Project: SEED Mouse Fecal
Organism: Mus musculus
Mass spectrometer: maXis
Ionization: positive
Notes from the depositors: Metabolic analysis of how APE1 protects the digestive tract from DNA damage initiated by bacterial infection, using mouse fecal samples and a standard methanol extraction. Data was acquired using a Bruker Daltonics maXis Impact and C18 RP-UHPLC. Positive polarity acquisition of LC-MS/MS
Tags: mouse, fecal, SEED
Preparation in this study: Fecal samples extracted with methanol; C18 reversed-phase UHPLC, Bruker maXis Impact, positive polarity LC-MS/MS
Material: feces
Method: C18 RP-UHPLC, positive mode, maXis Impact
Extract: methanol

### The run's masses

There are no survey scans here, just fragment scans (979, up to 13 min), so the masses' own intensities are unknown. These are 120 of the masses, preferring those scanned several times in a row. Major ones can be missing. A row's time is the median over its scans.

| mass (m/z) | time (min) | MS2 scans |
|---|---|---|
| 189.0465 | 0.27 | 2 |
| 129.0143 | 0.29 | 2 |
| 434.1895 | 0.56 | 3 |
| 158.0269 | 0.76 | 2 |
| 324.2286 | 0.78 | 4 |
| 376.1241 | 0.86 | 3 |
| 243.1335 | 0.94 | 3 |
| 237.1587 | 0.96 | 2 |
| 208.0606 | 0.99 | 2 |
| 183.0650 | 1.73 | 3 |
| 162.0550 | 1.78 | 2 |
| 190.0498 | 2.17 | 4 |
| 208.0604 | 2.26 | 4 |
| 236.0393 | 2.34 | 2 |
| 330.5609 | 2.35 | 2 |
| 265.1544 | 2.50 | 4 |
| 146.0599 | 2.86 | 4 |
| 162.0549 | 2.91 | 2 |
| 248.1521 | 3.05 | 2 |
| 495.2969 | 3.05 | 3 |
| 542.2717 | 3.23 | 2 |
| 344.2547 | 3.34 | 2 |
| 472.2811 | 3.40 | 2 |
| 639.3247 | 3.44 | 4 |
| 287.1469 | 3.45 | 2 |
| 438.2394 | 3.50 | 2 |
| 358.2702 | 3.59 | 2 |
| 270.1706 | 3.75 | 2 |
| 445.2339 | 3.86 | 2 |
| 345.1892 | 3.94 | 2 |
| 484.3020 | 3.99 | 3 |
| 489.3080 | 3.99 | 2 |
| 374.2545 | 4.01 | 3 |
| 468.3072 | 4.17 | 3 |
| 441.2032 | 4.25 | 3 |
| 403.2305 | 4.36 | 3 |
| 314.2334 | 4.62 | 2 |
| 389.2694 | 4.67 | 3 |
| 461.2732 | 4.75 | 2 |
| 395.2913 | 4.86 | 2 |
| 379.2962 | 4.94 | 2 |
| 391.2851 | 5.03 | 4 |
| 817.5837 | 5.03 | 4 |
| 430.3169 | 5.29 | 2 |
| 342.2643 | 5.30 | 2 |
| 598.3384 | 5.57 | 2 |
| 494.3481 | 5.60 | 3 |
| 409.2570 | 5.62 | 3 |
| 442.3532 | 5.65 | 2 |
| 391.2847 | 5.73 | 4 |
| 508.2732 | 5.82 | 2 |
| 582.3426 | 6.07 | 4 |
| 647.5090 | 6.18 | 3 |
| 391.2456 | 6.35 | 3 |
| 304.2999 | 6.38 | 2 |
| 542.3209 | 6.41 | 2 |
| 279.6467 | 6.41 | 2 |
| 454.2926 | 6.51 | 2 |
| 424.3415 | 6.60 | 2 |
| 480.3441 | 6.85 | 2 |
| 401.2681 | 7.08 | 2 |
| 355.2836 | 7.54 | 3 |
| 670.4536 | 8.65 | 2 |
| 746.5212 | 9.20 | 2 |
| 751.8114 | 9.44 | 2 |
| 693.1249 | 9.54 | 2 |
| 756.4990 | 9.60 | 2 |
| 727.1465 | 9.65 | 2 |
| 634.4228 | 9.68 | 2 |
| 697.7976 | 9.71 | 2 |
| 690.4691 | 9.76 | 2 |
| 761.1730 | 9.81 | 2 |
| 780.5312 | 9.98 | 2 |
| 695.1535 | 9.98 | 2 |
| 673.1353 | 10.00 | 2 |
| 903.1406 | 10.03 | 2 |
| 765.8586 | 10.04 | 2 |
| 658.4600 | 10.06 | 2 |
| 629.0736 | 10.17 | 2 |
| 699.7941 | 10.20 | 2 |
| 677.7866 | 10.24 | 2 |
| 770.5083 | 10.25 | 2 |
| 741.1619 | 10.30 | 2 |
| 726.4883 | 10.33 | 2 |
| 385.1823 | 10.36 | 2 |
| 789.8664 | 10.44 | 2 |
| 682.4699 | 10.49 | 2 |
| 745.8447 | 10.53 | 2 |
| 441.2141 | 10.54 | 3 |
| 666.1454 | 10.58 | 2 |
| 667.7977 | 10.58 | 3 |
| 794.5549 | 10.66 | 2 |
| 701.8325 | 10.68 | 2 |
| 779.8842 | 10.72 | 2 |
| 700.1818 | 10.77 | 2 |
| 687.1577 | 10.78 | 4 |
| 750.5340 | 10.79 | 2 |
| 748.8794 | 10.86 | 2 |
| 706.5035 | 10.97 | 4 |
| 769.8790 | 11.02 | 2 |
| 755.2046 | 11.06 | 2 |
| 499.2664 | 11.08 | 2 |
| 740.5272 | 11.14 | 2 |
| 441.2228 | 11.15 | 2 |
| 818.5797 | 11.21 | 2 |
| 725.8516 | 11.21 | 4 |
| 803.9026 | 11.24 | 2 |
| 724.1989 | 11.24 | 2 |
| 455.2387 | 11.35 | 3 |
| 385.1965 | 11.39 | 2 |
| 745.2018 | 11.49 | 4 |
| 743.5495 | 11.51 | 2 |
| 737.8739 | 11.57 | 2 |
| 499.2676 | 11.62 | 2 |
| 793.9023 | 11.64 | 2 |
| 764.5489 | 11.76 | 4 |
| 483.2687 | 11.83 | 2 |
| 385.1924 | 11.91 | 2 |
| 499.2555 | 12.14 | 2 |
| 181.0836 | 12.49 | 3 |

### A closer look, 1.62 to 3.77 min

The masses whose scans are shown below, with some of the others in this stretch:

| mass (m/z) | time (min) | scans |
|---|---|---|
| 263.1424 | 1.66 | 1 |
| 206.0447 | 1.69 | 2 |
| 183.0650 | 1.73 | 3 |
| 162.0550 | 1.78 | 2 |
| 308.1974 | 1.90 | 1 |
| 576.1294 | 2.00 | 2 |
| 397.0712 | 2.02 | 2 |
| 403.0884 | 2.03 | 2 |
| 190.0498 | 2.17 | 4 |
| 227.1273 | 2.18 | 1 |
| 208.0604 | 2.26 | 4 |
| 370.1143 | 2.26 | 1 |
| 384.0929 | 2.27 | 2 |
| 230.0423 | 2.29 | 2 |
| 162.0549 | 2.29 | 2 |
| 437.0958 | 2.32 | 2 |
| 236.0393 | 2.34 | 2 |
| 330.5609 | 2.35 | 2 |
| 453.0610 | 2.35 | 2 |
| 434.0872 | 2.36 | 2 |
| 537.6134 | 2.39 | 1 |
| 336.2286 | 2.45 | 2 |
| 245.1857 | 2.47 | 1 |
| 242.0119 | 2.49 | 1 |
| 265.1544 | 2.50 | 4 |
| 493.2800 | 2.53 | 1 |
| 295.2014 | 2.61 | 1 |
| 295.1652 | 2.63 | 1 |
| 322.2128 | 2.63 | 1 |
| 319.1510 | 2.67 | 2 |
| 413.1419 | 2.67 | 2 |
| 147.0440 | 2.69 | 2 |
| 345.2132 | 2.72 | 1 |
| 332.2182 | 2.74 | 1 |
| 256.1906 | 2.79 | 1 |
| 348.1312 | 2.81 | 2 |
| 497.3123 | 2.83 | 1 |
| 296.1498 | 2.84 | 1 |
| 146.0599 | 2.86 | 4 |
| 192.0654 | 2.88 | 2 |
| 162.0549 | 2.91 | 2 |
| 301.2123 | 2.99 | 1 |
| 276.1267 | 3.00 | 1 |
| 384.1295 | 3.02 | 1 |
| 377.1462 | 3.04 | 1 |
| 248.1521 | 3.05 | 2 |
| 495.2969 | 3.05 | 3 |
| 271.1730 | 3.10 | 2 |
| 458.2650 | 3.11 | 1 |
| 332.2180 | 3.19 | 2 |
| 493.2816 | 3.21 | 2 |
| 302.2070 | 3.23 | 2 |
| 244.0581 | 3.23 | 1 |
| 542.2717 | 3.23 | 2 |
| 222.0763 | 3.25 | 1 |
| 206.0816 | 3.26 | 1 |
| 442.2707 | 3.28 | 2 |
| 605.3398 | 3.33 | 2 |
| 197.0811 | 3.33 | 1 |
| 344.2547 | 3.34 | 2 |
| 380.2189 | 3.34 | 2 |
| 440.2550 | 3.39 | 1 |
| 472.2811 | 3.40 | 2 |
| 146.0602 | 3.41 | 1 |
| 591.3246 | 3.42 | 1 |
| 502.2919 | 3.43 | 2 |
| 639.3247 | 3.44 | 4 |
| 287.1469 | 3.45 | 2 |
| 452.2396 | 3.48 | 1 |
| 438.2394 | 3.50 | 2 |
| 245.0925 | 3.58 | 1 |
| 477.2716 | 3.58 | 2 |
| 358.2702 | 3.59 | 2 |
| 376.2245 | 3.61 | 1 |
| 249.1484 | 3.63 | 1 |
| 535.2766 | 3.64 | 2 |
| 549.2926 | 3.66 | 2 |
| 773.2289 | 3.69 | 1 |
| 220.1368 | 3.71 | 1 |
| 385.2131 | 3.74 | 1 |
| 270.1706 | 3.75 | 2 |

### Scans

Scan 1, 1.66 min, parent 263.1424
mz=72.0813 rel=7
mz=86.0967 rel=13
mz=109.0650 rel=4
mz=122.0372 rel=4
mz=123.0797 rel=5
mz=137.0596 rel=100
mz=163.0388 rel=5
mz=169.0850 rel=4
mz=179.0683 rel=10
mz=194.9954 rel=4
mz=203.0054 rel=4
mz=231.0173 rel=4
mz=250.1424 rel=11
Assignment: [M+H]+ of C11H22N2O3S; a weak lead is H-Ile-Met-OH, CCC(C)C(N)C(=O)NC(CCSC)C(=O)O or something close to it. This scan alone may not settle the call. Estimated probability 0.50.
Peaks: 169.0850 C9H13O3+; 137.0596 C8H9O2+; 123.0797 C8H11O+; 109.0650 C7H9O+; 86.0967 C5H12N+ (C6H11NO3S lost); 72.0813 C4H10N+ (C7H13NO3S lost)

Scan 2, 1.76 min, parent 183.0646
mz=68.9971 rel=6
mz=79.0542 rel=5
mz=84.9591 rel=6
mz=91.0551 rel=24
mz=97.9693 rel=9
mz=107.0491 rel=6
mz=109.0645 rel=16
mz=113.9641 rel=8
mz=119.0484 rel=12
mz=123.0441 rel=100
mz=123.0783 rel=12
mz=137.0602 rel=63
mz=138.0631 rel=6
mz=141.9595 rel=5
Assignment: Ion C9H11O4+, likely [M+H]+ of C9H10O4; structure open. Estimated probability 0.99. Class: Phenylpropanoic acids.
Peaks: 137.0602 C8H9O2+ (CH2O2 lost); 119.0484 C8H7O+ (CH2O2 + H2O lost); 109.0645 C7H9O+ (C2H2O3 lost); 107.0491 C7H7O+ (C2H4O3 lost); 91.0551 C7H7+ (C2H4O4 lost); 79.0542 C6H7+ (C3H4O4 lost); 68.9971 C3HO2+ (C6H10O2 lost)
Ranked candidates for C9H10O4 [M+H]+: 3,5-Dihydroxyphenylpropionoic acid, O=C(O)CCc1cc(O)cc(O)c1 (29%); O=C(O)CCC1=CC(=O)C(O)C=C1 (in silico) (3%); Hydroxyphenyllactic acid, O=C(O)C(O)Cc1ccc(O)cc1 (3%); none of these (65%)

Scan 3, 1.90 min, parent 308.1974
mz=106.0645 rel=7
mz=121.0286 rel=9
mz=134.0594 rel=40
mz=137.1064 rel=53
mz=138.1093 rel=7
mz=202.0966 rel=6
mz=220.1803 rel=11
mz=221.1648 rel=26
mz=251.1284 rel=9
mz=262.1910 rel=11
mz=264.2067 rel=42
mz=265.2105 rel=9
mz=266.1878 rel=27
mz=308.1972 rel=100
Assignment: Ion C16H26N3O3+, likely [M+H]+ of C16H25N3O3; structure open. Estimated probability 0.80.
Peaks: 308.1972 C16H26N3O3+ precursor; 264.2067 C15H26N3O+ (CO2 lost); 262.1910 C15H24N3O+ (CH2O2 lost); 221.1648 C13H21N2O+ (C3H5NO2 lost); 220.1803 C13H22N3+ (C3H4O3 lost); 137.1064 C8H13N2+ (C8H13NO3 lost); 134.0594 C8H8NO+ (C8H18N2O2 lost); 121.0286 C7H5O2+ (C9H21N3O lost); 106.0645 C7H8N+

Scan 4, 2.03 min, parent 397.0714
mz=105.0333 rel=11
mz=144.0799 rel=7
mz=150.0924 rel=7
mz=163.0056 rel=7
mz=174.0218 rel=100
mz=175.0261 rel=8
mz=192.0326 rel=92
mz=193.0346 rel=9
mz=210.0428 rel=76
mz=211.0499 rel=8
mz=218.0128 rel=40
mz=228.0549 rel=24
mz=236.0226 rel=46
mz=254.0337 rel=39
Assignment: By mass alone: 150.0924 C9H12NO+. Ranked ion formulas (unconfirmed): C16H17N2O8S+, score 0.19.

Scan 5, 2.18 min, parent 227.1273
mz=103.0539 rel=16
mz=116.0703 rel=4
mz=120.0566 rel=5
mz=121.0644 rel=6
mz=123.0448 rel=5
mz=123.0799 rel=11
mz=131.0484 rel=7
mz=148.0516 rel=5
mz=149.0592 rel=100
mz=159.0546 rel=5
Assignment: Ion C12H19O4+, likely [M+H]+ of C12H18O4; structure open. Estimated probability 0.90.
Peaks: 149.0592 C9H9O2+; 131.0484 C9H7O+; 123.0799 C8H11O+ (C4H8O3 lost); 121.0644 C8H9O+ (C4H10O3 lost); 103.0539 C8H7+

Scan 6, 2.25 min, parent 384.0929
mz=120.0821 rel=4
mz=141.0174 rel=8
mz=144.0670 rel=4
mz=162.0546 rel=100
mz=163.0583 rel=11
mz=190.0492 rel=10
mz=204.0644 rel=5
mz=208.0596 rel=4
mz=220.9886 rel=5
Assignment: Ion C16H18NO10+, likely [M+H]+ of C16H17NO10; structure open. Estimated probability 0.98. Class: Organooxygen compounds.
Peaks: 208.0596 C10H10NO4+ (C6H8O6 lost); 204.0644 C11H10NO3+ (C5H8O7 lost); 190.0492 C10H8NO3+ (C6H10O7 lost); 162.0546 C9H8NO2+; 141.0174 C6H5O4+

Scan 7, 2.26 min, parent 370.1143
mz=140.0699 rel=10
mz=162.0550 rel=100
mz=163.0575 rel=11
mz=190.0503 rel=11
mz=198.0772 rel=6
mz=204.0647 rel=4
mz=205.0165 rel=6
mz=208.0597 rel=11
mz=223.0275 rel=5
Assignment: Best ion formula, uncertain: C16H20NO9+. Estimated probability 0.51.
Peaks: 208.0597 C10H10NO4+ (C6H10O5 lost); 204.0647 C11H10NO3+ (C5H10O6 lost); 198.0772 C9H12NO4+ (C7H8O5 lost); 190.0503 C10H8NO3+ (C6H12O6 lost); 162.0550 C9H8NO2+; 140.0699 C7H10NO2+

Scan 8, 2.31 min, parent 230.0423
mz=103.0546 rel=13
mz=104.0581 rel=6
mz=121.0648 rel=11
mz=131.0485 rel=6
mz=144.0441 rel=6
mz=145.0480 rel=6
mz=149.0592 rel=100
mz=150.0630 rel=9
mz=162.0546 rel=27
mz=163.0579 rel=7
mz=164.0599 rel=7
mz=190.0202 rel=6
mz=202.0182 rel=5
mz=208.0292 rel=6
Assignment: Ion C10H9NNaO4+, likely [M+Na]+ of C10H9NO4; structure open. Estimated probability 0.93. Class: Indoles and derivatives. Another ion of the same compound would help confirm this.
Peaks: 162.0546 C9H8NO2+ (CHNaO2 lost); 149.0592 C9H9O2+ (CNNaO2 lost); 144.0441 C9H6NO+ (CH3NaO3 lost); 131.0485 C9H7O+ (CH2NNaO3 lost); 121.0648 C8H9O+ (C2NNaO3 lost); 103.0546 C8H7+ (C2H2NNaO4 lost)

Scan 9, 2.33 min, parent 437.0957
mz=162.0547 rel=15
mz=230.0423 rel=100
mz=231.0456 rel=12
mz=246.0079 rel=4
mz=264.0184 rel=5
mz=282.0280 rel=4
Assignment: Appears at about the same time as scan 8, and together they fit one molecule, C10H9NO4, as [M+Na]+ there and [2M+Na]+ here. So this ion is probably C20H18N2NaO8+.
Peaks: 230.0423 C10H9NNaO4+; 162.0547 C9H8NO2+

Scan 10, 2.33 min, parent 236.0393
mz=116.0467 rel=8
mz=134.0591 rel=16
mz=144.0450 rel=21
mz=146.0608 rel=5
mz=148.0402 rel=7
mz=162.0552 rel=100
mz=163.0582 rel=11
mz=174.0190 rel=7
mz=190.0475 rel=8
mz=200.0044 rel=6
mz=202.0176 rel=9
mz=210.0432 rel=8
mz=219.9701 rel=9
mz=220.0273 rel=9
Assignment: Ranked ion formulas (unconfirmed): C11H10NO3S+, score 0.16.

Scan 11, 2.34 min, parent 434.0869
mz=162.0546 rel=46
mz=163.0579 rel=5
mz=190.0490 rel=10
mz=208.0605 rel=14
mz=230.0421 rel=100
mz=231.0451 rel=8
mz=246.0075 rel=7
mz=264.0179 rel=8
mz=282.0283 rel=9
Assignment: Ranked ion formulas (unconfirmed): C15H20N3O10S+, score 0.42.

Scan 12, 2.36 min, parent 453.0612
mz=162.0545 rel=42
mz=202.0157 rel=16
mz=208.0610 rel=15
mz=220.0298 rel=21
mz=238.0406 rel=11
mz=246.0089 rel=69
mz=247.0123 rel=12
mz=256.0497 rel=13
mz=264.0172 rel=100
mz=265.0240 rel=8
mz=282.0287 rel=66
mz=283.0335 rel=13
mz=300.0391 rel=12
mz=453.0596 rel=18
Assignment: Ranked ion formulas (unconfirmed): C18H17N2O10S+, score 0.15.

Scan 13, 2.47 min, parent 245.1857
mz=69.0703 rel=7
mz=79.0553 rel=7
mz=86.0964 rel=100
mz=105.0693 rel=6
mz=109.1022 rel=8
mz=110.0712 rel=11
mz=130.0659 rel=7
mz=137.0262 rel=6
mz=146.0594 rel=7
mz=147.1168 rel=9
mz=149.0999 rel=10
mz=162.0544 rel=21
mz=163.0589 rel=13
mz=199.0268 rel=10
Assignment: Ion C12H25N2O3+, likely [M+H]+ of C12H24N2O3; structure open. Estimated probability 0.80. Class: Carboxylic acids and derivatives.
Peaks: 147.1168 C11H15+; 130.0659 C9H8N+; 109.1022 C8H13+ (C4H12N2O3 lost); 105.0693 C8H9+; 86.0964 C5H12N+ (C7H13NO3 lost); 79.0553 C6H7+; 69.0703 C5H9+ (C7H16N2O3 lost)

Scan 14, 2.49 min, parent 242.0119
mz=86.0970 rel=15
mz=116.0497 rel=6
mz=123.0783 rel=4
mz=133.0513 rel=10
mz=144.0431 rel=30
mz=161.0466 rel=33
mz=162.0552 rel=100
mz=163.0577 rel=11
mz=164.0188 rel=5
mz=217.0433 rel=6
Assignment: Neutral losses: SO3 to 162.0552. Ranked ion formulas (unconfirmed): C9H8NO5S+, score 0.85. Top candidate: [M+H]+ of C9H7NO5S. If C9H8NO5S+: assigned product ions: 162.0552 C9H8NO2+, 144.0431 C9H6NO+, 116.0497 C8H6N+.

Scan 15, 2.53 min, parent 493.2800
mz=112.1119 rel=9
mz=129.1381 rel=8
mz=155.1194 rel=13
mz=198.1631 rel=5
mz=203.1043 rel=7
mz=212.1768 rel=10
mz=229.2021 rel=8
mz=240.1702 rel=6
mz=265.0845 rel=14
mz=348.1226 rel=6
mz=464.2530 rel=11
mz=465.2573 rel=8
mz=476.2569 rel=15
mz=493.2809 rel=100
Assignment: [M+H]+ of C28H36N4O4; a weak lead is O=C1C2c3cc(ccc3OC2c2ccc(O)cc2)C2CC(O)=NCCCN1CCCCNCCCN2 or something close to it. Estimated probability 0.51.
Peaks: 493.2809 C28H37N4O4+ precursor; 476.2569 C28H34N3O4+ (NH3 lost); 464.2530 C27H34N3O4+ (CH3N lost); 348.1226 C21H18NO4+ (C7H19N3 lost); 240.1702 C12H22N3O2+; 229.2021 C11H25N4O+; 203.1043 C11H13N3O+•; 129.1381 C7H17N2+; 112.1119 C7H14N+
Ranked candidates for C28H36N4O4 [M+H]+: O=C1C2c3cc(ccc3OC2c2ccc(O)cc2)C2CC(O)=NCCCN1CCCCNCCCN2 (42%); O=C1CC2NCCCNCCCCN(CCCN1)C(=O)C1c3c(cccc32)OC1c1ccc(O)cc1 (13%); O=C1CC2NCCCNCCCCN(CCCN1)C(=O)C=Cc1ccc(O)c(c1)Oc1ccc2cc1 (6%); none of these (39%)

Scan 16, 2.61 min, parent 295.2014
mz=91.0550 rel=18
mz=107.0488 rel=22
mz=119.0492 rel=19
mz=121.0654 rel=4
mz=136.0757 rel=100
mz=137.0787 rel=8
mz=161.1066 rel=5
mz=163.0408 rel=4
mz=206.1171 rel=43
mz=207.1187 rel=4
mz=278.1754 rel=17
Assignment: Ion formula C16H27N2O3+; adduct and structure open. This scan alone may not settle the call. Estimated probability 0.97.
Peaks: 278.1754 C16H24NO3+ (NH3 lost); 206.1171 C12H16NO2+ (C4H11NO lost); 161.1066 C10H13N2+ (C6H14O3 lost); 136.0757 C8H10NO+ (C8H17NO2 lost); 121.0654 C8H9O+ (C8H18N2O2 lost); 119.0492 C8H7O+ (C8H20N2O2 lost); 107.0488 C7H7O+ (C9H20N2O2 lost); 91.0550 C7H7+

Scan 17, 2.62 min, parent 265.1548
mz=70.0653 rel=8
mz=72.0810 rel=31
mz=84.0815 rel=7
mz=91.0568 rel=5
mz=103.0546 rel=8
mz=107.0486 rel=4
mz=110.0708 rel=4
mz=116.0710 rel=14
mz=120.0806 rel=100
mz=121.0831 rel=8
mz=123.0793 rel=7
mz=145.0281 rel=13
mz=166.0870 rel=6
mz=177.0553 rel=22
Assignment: [M+H]+ of C14H20N2O3; probably Phenylalanylvaline, CC(C)C(NC(=O)C(N)Cc1ccccc1)C(=O)O or a near isomer. Estimated probability 0.76.
Peaks: 177.0553 C10H9O3+ (C4H12N2 lost); 166.0870 C9H12NO2+ (C5H9NO lost); 145.0281 C9H5O2+; 123.0793 C8H11O+ (C6H10N2O2 lost); 120.0806 C8H10N+ (C6H11NO3 lost); 116.0710 C5H10NO2+ (C9H11NO lost); 107.0486 C7H7O+ (C7H14N2O2 lost); 103.0546 C8H7+ (C6H14N2O3 lost); 84.0815 C5H10N+ (C9H11NO3 lost); 72.0810 C4H10N+ (C10H11NO3 lost); 70.0653 C4H8N+ (C10H13NO3 lost)
Ranked candidates for C14H20N2O3 [M+H]+: Phenylalanylvaline, CC(C)C(NC(=O)C(N)Cc1ccccc1)C(=O)O (47%); none of these (53%)

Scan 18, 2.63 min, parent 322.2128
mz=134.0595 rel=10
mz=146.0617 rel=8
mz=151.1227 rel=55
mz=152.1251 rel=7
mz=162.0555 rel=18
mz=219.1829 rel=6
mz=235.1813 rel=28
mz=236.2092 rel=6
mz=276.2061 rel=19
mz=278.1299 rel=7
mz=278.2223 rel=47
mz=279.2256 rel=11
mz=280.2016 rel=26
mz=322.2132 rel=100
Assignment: Best ion formula, uncertain: C17H28N3O3+. This scan alone may not settle the call. Estimated probability 0.89.
Peaks: 322.2132 C17H28N3O3+ precursor; 280.2016 C15H26N3O2+ (C2H2O lost); 278.2223 C16H28N3O+ (CO2 lost); 276.2061 C16H26N3O+ (CH2O2 lost); 235.1813 C14H23N2O+ (C3H5NO2 lost); 162.0555 C9H8NO2+ (C8H20N2O lost); 151.1227 C9H15N2+ (C8H13NO3 lost); 134.0595 C8H8NO+ (C9H20N2O2 lost)

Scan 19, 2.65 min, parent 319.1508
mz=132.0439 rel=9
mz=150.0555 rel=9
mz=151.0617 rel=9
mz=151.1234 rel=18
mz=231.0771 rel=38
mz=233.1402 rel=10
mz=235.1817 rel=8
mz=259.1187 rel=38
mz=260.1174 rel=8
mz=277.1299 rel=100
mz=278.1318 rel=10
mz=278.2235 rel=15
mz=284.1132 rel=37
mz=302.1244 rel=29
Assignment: Best ion formula, uncertain: C14H19N6O3+. This scan alone may not settle the call. Estimated probability 0.75.
Peaks: 302.1244 C14H16N5O3+ (NH3 lost); 284.1132 C14H14N5O2+ (H2O + NH3 lost); 277.1299 C13H17N4O3+ (CH2N2 lost); 259.1187 C13H15N4O2+ (CH4N2O lost); 233.1402 C12H17N4O+ (C2H2N2O2 lost); 231.0771 C12H11N2O3+ (C2H8N4 lost); 151.1234 C9H15N2+ (C5H4N4O3 lost); 151.0617 C6H7N4O+ (C8H12N2O2 lost); 150.0555 C8H8NO2+ (C6H11N5O lost); 132.0439 C8H6NO+ (C6H13N5O2 lost)

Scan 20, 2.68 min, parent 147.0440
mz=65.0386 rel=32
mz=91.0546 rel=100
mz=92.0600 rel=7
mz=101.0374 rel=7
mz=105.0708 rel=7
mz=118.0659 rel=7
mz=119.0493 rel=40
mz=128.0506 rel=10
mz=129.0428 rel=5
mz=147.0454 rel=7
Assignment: Ion formula C9H7O2+; adduct and structure open. Possibly formed in the source. Estimated probability 1.00.
Peaks: 147.0454 C9H7O2+ precursor; 119.0493 C8H7O+ (CO lost); 101.0374 C8H5+ (CH2O2 lost); 91.0546 C7H7+ (C2O2 lost); 65.0386 C5H5+ (C4H2O2 lost)

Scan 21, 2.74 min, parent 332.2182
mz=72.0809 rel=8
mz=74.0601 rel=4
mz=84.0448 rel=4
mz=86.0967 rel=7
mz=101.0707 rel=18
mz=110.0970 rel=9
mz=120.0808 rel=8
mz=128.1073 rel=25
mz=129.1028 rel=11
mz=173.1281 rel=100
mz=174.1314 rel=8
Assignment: Ion C15H30N3O5+, likely [M+H]+ of C15H29N3O5; structure open. Estimated probability 0.97.
Peaks: 173.1281 C8H17N2O2+ (C7H13NO3 lost); 129.1028 C6H13N2O+; 128.1073 C7H14NO+; 120.0808 C8H10N+; 110.0970 C7H12N+; 101.0707 C4H9N2O+; 86.0967 C5H12N+; 84.0448 C4H6NO+; 74.0601 C3H8NO+; 72.0809 C4H10N+
Ranked candidates for C15H29N3O5 [M+H]+: Thr-Val-Ile, CCC(C)C(NC(=O)C(NC(=O)C(N)C(C)O)C(C)C)C(=O)O (19%); Thr-Val-Leu, CC(C)CC(NC(=O)C(NC(=O)C(N)C(C)O)C(C)C)C(=O)O (17%); none of these (64%)

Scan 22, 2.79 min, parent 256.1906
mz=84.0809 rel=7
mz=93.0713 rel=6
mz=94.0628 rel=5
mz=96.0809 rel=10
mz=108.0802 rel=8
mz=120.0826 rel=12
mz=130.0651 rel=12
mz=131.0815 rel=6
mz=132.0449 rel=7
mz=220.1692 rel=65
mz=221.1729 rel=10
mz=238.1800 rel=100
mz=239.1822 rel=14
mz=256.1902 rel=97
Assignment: Ion C14H26NO3+, likely [M+H]+ of C14H25NO3; structure open. Estimated probability 0.89.
Peaks: 256.1902 C14H26NO3+ precursor; 238.1800 C14H24NO2+ (H2O lost); 220.1692 C14H22NO+ (2 H2O lost); 130.0651 C9H8N+; 108.0802 C7H10N+ (C7H16O3 lost); 96.0809 C6H10N+ (C8H16O3 lost); 84.0809 C5H10N+ (C9H16O3 lost)

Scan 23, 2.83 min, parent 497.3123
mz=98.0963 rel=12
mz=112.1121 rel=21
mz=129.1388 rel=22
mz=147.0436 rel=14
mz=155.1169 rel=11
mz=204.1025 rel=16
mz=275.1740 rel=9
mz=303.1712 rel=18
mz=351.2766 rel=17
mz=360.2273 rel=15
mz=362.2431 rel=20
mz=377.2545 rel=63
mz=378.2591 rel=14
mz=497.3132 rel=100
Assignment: Ion C28H41N4O4+, likely [M+H]+ of C28H40N4O4; structure open. Estimated probability 0.88.
Peaks: 497.3132 C28H41N4O4+ precursor; 377.2545 C20H33N4O3+ (C8H8O lost); 362.2431 C20H32N3O3+ (C8H9NO lost); 360.2273 C20H30N3O3+ (C8H11NO lost); 303.1712 C17H23N2O3+ (C11H18N2O lost); 275.1740 C16H23N2O2+; 204.1025 C12H14NO2+; 155.1169 C8H15N2O+; 147.0436 C9H7O2+; 129.1388 C7H17N2+; 112.1121 C7H14N+; 98.0963 C6H12N+
Ranked candidates for C28H40N4O4 [M+H]+: O=C1CC(c2ccc(O)cc2)NCCCNCCCCN(C(=O)CCc2ccc(O)cc2)CCCN1 (in silico) (20%); none of these (80%)

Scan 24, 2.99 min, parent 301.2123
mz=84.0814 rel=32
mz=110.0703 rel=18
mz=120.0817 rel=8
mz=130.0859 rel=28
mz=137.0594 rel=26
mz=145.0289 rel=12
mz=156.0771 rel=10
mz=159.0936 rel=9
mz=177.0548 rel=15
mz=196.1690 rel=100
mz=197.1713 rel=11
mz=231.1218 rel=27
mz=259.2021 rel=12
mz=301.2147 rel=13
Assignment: Ion C15H29N2O4+, likely [M+H]+ of C15H28N2O4; structure open. Estimated probability 0.92.
Peaks: 301.2147 C15H29N2O4+ precursor; 259.2021 C13H27N2O3+ (C2H2O lost); 196.1690 C12H22NO+ (C3H7NO3 lost); 145.0289 C9H5O2+; 137.0594 C8H9O2+; 130.0859 C6H12NO2+ (C9H17NO2 lost); 120.0817 C8H10N+; 84.0814 C5H10N+
Ranked candidates for C15H28N2O4 [M+H]+: CCCCCCC(=O)NCCCCC(NC(C)=O)C(=O)O (in silico) (16%); CCCCCCC(=O)NC(CCCCNC(C)=O)C(=O)O (in silico) (3%); none of these (81%)

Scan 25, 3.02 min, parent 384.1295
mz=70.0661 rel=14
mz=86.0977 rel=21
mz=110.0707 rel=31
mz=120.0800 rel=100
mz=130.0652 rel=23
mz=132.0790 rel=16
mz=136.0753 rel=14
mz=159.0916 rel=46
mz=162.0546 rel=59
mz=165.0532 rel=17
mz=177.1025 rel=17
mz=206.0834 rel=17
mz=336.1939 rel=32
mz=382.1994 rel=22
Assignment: By mass alone: 130.0652 C9H8N+, 70.0661 C4H8N+.

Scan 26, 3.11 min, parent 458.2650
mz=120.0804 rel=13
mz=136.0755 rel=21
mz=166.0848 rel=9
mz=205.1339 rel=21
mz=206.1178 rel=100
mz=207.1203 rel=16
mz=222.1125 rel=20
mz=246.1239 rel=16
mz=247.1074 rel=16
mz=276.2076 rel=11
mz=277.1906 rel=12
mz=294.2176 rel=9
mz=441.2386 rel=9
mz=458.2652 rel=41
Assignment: Ion C25H36N3O5+, likely [M+H]+ of C25H35N3O5; structure open. Estimated probability 0.92.
Peaks: 458.2652 C25H36N3O5+ precursor; 441.2386 C25H33N2O5+ (NH3 lost); 294.2176 C16H28N3O2+ (C9H8O3 lost); 277.1906 C16H25N2O2+ (C9H11NO3 lost); 276.2076 C16H26N3O+ (C9H10O4 lost); 247.1074 C13H15N2O3+; 246.1239 C13H16N3O2+; 222.1125 C12H16NO3+; 206.1178 C12H16NO2+; 205.1339 C12H17N2O+; 136.0755 C8H10NO+; 120.0804 C8H10N+

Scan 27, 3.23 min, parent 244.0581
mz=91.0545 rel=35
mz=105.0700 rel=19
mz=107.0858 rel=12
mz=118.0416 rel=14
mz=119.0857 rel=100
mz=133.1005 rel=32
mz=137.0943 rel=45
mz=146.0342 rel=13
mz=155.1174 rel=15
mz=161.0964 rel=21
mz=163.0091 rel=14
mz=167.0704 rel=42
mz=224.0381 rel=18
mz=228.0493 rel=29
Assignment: Ion C11H11NNaO4+, likely [M+Na]+ of C11H11NO4; structure open. Another ion of the same compound would help confirm this. Estimated probability 0.92.
Peaks: 167.0704 C9H11O3+ (C2NNaO lost); 146.0342 C7H7NaO2+•; 119.0857 C9H11+ (C2NNaO4 lost); 118.0416 C8H6O+•; 107.0858 C8H11+ (C3NNaO4 lost); 105.0700 C8H9+ (C3H2NNaO4 lost); 91.0545 C7H7+ (C4H4NNaO4 lost)

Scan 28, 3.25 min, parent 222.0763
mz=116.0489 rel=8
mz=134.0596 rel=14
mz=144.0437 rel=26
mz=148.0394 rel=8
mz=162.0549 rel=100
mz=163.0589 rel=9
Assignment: Comes out with scan 27, and the two masses fit one molecule, C11H11NO4, as [M+Na]+ there and [M+H]+ here. That would make the ion C11H12NO4+.
Peaks: 162.0549 C9H8NO2+ (C2H4O2 lost); 144.0437 C9H6NO+ (C2H6O3 lost); 134.0596 C8H8NO+ (C3H4O3 lost); 116.0489 C8H6N+ (C3H6O4 lost)

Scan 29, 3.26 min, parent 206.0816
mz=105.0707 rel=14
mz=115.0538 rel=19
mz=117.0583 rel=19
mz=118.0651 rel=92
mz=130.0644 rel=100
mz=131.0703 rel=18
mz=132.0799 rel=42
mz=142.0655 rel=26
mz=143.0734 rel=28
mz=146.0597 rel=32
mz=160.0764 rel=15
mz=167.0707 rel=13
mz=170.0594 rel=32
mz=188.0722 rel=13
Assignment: [M+H]+, C11H11NO3, O=C(O)C(O)Cc1c[nH]c2ccccc12, Indolelactic acid [level 2].
Peaks: 170.0594 C11H8NO+ (2 H2O lost); 160.0764 C10H10NO+ (CH2O2 lost); 146.0597 C9H8NO+ (C2H4O2 lost); 143.0734 C10H9N+•; 142.0655 C10H8N+ (CH2O2 + H2O lost); 132.0799 C9H10N+ (C2H2O3 lost); 130.0644 C9H8N+ indolylmethyl (quinolinium); 118.0651 C8H8N+ (C3H4O3 lost); 117.0583 C8H7N+•; 115.0538 C9H7+ (C2H5NO3 lost); 105.0707 C8H9+ (C3H3NO3 lost)

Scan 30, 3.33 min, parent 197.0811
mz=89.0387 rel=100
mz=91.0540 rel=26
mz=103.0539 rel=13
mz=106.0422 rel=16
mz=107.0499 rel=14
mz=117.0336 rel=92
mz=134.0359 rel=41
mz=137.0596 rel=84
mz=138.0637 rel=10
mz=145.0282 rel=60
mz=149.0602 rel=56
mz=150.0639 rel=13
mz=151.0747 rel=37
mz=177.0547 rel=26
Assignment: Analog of IsoFerulic acid (COc1ccc(C=CC(=O)O)cc1O); mass difference +2.0157, +H2. That gives C10H12O4 ([M+H]+). Most simply two more hydrogens (a reduced form), position undetermined. The formula is firmer than the structure.
Peaks: 151.0747 C9H11O2+ (CH2O2 lost); 149.0602 C9H9O2+ (CH4O2 lost); 145.0282 C9H5O2+; 137.0596 C8H9O2+ (C2H4O2 lost); 134.0359 C8H6O2+•; 117.0336 C8H5O+; 107.0499 C7H7O+ (C3H6O3 lost); 106.0422 C7H6O+•; 103.0539 C8H7+ (C2H6O4 lost); 91.0540 C7H7+ (C3H6O4 lost); 89.0387 C7H5+ (C3H8O4 lost)

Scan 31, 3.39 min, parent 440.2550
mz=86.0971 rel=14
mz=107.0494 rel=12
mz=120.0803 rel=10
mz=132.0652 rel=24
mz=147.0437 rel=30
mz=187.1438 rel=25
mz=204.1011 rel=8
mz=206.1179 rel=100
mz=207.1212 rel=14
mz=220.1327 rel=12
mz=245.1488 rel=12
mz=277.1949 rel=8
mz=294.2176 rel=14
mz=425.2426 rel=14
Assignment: Ion C25H34N3O4+, likely [M+H]+ of C25H33N3O4; structure open. Estimated probability 0.95.
Peaks: 294.2176 C16H28N3O2+ (C9H6O2 lost); 277.1949 C21H25+ (C4H9N3O4 lost); 245.1488 C11H21N2O4+ (C14H13N lost); 220.1327 C13H18NO2+; 206.1179 C12H16NO2+; 204.1011 C12H14NO2+; 187.1438 C9H19N2O2+; 147.0437 C9H7O2+; 132.0652 C5H10NO3+; 120.0803 C8H10N+; 107.0494 C7H7O+; 86.0971 C5H12N+
Ranked candidates for C25H33N3O4 [M+H]+: O=C(C=Cc1ccc(O)cc1)NCCCCNCCCNC(=O)CCc1ccc(O)cc1 (in silico) (13%); O=C1CC(c2ccc(O)cc2)NCCCN(C(=O)CCc2ccc(O)cc2)CCCCN1 (in silico) (4%); none of these (83%)

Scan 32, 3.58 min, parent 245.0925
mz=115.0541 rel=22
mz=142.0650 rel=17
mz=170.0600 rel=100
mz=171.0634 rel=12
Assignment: Ion C13H13N2O3+, likely [M+H]+ of C13H12N2O3; structure open. Estimated probability 1.00.
Peaks: 170.0600 C11H8NO+ (C2H5NO2 lost); 142.0650 C10H8N+ (C3H5NO3 lost); 115.0541 C9H7+ (C4H6N2O3 lost)

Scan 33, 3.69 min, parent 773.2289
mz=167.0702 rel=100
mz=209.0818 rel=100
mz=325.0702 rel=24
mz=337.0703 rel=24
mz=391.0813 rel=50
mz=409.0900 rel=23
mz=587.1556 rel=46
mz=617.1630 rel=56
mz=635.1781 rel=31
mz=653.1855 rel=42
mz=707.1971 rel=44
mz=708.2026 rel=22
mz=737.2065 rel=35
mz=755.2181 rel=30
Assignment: Ion C37H41O18+, likely [M+H]+ of C37H40O18; structure open. Estimated probability 0.99.
Peaks: 755.2181 C37H39O17+ (H2O lost); 737.2065 C37H37O16+ (2 H2O lost); 708.2026 C36H36O15+•; 707.1971 C36H35O15+; 653.1855 C33H33O14+ (C4H8O4 lost); 587.1556 C25H31O16+ (C12H10O2 lost); 409.0900 C22H17O8+; 391.0813 C22H15O7+; 337.0703 C19H13O6+; 325.0702 C18H13O6+; 209.0818 C11H13O4+; 167.0702 C9H11O3+
Ranked candidates for C37H40O18 [M+H]+: COc1cc(CCC(=O)OC2C(c3c(O)c(C4OC(CO)C(O)C(O)C4O)c(O)c4c(=O)cc(-c5ccc(O)cc5)oc34)OCC(O)C2O)cc(OC)c1O (in silico) (13%); COc1cc(CCC(=O)OC2C(c3c(O)c(C4OCC(O)C(O)C4O)c(O)c4c(=O)cc(-c5ccc(O)cc5)oc34)OC(CO)C(O)C2O)cc(OC)c1O (in silico) (4%); none of these (83%)

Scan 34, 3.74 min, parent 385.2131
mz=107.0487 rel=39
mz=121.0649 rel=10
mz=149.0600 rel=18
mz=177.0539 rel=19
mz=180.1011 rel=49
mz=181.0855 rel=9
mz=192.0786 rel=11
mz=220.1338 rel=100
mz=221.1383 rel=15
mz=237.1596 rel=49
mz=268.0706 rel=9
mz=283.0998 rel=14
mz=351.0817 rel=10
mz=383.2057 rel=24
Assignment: Best ion formula, uncertain: C22H29N2O4+. Estimated probability 0.77.
Peaks: 237.1596 C13H21N2O2+ (C9H8O2 lost); 220.1338 C13H18NO2+ (C9H11NO2 lost); 192.0786 C11H12O3+•; 181.0855 C10H13O3+; 180.1011 C10H14NO2+; 177.0539 C10H9O3+; 149.0600 C9H9O2+; 121.0649 C8H9O+; 107.0487 C7H7O+

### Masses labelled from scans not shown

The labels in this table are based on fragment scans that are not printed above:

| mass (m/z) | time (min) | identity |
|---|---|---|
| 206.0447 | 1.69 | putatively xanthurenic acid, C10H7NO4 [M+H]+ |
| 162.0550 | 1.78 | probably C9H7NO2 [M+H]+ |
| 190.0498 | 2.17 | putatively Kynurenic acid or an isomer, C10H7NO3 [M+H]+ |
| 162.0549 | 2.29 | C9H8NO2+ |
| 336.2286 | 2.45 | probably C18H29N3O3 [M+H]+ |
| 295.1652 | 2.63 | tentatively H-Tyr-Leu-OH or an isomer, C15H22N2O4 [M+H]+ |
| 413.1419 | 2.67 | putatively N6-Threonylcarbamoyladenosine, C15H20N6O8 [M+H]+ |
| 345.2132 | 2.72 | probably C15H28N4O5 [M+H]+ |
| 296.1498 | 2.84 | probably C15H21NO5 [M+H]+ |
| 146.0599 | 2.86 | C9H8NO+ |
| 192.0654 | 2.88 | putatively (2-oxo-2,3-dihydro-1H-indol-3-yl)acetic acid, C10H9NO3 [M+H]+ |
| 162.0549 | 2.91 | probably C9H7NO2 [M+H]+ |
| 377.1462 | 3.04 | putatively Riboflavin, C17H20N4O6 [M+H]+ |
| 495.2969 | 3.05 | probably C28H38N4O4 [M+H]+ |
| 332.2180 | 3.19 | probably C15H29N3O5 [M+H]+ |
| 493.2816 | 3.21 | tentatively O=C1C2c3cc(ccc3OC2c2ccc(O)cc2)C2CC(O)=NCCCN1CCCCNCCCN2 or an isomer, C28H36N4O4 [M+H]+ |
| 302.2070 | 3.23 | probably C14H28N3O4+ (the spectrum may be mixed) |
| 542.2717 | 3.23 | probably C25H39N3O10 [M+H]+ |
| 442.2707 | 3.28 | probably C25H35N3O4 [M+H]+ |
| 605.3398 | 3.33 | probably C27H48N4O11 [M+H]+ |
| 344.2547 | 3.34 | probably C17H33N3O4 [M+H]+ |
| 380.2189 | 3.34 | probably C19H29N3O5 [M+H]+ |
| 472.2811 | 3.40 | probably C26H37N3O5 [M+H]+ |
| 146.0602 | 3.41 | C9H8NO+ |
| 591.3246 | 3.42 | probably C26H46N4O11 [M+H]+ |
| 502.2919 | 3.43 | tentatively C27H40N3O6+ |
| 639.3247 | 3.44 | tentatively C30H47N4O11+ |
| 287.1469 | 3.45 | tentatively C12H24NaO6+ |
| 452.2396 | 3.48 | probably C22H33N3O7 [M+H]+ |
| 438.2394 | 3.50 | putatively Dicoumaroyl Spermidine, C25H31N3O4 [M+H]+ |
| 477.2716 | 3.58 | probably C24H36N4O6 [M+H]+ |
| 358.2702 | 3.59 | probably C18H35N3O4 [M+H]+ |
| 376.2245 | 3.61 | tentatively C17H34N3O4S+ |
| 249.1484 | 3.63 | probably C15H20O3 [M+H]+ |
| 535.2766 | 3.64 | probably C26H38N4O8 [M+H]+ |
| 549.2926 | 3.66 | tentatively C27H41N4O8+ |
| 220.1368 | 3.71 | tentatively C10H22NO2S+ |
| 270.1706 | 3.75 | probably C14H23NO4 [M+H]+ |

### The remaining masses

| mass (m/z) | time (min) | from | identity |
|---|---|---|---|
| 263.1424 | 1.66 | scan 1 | tentatively H-Ile-Met-OH or an isomer, C11H22N2O3S [M+H]+ |
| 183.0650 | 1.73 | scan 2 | probably C9H10O4 [M+H]+ |
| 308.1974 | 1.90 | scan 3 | probably C16H25N3O3 [M+H]+ |
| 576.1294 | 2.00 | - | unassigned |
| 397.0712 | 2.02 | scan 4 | unassigned |
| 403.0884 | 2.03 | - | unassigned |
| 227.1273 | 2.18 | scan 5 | probably C12H18O4 [M+H]+ |
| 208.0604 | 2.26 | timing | probably [M+H]+ of the molecule that gives 230.0423 (C10H9NO4) |
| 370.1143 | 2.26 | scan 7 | tentatively C16H20NO9+ |
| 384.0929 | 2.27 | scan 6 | probably C16H17NO10 [M+H]+ |
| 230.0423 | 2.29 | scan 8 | probably C10H9NO4 [M+Na]+ |
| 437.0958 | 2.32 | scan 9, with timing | probably [2M+Na]+ of the molecule that gives 230.0423 (C10H9NO4) |
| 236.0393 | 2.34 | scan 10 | unassigned |
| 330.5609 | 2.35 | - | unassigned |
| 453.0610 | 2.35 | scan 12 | unassigned |
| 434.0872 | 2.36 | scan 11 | unassigned |
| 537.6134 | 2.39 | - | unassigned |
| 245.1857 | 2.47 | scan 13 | probably C12H24N2O3 [M+H]+ |
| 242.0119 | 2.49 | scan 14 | unassigned |
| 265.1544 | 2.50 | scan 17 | likely Phenylalanylvaline or an isomer, C14H20N2O3 [M+H]+ |
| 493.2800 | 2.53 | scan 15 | tentatively O=C1C2c3cc(ccc3OC2c2ccc(O)cc2)C2CC(O)=NCCCN1CCCCNCCCN2 or an isomer, C28H36N4O4 [M+H]+ |
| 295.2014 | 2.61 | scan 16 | probably C16H27N2O3+ |
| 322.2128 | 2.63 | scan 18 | tentatively C17H28N3O3+ |
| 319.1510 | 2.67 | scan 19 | tentatively C14H19N6O3+ |
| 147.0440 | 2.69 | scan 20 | C9H7O2+ |
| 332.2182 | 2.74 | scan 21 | probably C15H29N3O5 [M+H]+ |
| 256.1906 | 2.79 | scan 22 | probably C14H25NO3 [M+H]+ |
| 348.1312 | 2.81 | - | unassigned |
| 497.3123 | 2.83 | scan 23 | probably C28H40N4O4 [M+H]+ |
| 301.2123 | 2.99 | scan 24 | probably C15H28N2O4 [M+H]+ |
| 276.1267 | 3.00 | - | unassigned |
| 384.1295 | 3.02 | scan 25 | unassigned |
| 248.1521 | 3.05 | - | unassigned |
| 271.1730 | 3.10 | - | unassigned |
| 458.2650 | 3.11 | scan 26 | probably C25H35N3O5 [M+H]+ |
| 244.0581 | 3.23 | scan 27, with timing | probably [M+Na]+ of the molecule that gives 222.0763 (C11H11NO4) |
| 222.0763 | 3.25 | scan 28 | probably C11H11NO4 [M+H]+ |
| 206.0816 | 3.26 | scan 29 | putatively Indolelactic acid, C11H11NO3 [M+H]+ |
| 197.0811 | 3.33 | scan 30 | probably C10H12O4 [M+H]+ |
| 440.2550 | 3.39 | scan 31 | probably C25H33N3O4 [M+H]+ |
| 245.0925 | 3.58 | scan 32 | probably C13H12N2O3 [M+H]+ |
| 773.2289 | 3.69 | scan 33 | probably C37H40O18 [M+H]+ |
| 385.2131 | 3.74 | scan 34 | tentatively C22H29N2O4+ |

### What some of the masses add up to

- At 2.29 min, 3 masses probably come from one molecule, C10H9NO4: 230.0423 [M+Na]+, 208.0604 [M+H]+ and 437.0958 [2M+Na]+.
- At 3.25 min, 2 masses probably come from one molecule, C11H11NO4: 222.0763 [M+H]+ and 244.0581 [M+Na]+.